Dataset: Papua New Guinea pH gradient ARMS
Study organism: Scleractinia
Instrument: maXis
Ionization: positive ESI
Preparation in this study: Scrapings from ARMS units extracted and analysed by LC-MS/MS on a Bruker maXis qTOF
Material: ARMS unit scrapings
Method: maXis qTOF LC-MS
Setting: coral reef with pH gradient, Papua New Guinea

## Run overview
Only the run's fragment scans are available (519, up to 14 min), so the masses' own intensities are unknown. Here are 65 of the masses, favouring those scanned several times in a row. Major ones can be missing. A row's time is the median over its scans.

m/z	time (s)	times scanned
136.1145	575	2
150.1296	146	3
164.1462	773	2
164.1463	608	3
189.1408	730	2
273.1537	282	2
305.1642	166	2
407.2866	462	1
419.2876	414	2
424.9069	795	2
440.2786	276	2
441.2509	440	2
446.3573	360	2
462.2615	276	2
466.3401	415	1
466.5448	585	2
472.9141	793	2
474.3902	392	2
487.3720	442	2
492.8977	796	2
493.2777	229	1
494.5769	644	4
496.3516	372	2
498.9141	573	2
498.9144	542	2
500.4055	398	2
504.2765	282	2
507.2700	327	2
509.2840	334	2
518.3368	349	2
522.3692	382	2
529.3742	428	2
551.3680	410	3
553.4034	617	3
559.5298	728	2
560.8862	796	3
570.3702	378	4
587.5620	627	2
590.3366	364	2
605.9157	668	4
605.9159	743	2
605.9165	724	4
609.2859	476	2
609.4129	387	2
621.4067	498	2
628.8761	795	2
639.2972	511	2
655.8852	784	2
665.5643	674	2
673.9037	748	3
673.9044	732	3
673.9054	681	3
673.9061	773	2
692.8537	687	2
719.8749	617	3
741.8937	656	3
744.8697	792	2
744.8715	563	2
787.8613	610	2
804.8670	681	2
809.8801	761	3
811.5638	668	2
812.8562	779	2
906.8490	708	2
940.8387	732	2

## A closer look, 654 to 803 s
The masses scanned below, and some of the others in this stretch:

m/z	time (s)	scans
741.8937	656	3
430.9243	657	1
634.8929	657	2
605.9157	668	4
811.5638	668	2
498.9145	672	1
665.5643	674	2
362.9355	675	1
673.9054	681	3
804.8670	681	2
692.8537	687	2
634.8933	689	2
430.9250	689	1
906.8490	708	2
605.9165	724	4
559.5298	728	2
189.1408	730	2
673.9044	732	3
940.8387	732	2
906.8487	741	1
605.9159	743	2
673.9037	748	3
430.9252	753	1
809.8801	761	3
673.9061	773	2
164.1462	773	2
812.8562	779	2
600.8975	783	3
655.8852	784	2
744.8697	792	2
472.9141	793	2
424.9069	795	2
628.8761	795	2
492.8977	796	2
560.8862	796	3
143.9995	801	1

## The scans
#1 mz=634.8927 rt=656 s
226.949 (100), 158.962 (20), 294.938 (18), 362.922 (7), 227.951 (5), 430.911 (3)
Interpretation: Likely inorganic or metal-containing ion.

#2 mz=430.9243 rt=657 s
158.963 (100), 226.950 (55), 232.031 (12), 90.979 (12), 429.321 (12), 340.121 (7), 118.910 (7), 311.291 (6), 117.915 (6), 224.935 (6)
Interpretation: Likely inorganic or metal-containing ion.

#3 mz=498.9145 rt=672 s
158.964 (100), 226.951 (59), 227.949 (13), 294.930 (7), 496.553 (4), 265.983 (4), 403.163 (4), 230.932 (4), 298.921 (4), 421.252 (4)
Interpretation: Likely inorganic or metal-containing ion.

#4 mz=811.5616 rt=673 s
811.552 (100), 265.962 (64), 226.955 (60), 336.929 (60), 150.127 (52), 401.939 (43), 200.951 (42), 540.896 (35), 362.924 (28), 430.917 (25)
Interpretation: Ion formula probably C44H80N2O9P+. Much of the strong signal is not assigned to this ion.

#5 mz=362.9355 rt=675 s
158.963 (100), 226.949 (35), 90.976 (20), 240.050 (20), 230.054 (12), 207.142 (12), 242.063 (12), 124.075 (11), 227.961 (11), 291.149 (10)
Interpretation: Likely inorganic or metal-containing ion.

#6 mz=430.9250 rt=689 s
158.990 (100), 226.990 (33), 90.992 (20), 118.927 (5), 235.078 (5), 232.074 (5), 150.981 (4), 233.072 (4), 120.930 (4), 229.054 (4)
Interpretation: Likely inorganic or metal-containing ion. A better scan would help confirm this.

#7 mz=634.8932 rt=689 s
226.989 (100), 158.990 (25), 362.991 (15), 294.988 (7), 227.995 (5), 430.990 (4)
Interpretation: Likely inorganic or metal-containing ion. A better scan would help confirm this.

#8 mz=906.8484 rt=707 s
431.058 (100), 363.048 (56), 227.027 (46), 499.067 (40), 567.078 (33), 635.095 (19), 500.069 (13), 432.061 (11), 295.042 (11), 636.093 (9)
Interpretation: Ion formula probably C57H112NO6+. Much of the strong signal is not assigned to this ion.

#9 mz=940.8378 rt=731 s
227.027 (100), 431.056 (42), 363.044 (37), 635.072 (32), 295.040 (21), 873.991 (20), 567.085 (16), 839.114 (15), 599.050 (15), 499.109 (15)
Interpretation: Ion formula probably C60H110NO6+. Much of the strong signal is not assigned to this ion.

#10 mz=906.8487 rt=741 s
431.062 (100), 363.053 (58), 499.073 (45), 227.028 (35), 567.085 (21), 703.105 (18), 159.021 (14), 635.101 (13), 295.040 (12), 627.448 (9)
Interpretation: Ion formula probably C57H112NO6+. Much of the strong signal is not assigned to this ion.

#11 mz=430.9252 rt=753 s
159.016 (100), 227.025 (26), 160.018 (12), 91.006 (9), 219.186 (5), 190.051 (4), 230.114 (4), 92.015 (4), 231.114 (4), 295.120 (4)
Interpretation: Likely inorganic or metal-containing ion. A better scan would help confirm this.

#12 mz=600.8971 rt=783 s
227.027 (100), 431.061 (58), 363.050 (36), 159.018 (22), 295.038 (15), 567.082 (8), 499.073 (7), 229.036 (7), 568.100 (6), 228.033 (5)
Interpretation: Likely inorganic or metal-containing ion. A better scan would help confirm this.

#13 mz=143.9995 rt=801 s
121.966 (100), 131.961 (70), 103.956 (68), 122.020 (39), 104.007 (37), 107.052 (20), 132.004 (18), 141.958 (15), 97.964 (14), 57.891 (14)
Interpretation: Likely inorganic or metal-containing ion. A better scan would help confirm this.

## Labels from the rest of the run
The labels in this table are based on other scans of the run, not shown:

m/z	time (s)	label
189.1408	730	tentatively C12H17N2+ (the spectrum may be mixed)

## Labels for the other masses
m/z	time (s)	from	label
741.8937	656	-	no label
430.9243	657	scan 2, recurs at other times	probably an inorganic or metal-containing ion (perhaps background, or a peak's tail)
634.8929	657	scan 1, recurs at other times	probably an inorganic or metal-containing ion (perhaps background, or a peak's tail)
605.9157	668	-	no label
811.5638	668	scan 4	tentatively C44H80N2O9P+ (the spectrum may be mixed)
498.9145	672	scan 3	probably an inorganic or metal-containing ion
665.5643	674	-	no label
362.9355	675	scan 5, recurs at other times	probably an inorganic or metal-containing ion (perhaps background, or a peak's tail)
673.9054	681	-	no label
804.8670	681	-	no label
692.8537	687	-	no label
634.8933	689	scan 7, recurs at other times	probably an inorganic or metal-containing ion (perhaps background, or a peak's tail)
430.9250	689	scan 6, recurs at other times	probably an inorganic or metal-containing ion (perhaps background, or a peak's tail)
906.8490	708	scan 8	tentatively C57H112NO6+ (the spectrum may be mixed)
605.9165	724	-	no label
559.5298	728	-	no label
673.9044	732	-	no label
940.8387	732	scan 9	tentatively C60H110NO6+ (the spectrum may be mixed)
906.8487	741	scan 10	tentatively C57H112NO6+ (the spectrum may be mixed)
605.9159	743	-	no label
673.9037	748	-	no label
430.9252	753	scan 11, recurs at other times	probably an inorganic or metal-containing ion (perhaps background, or a peak's tail)
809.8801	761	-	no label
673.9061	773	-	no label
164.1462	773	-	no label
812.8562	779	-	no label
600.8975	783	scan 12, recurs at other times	probably an inorganic or metal-containing ion (perhaps background, or a peak's tail)
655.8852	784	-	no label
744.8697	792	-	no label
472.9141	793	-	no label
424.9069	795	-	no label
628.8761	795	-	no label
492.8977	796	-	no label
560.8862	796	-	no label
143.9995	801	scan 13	probably an inorganic or metal-containing ion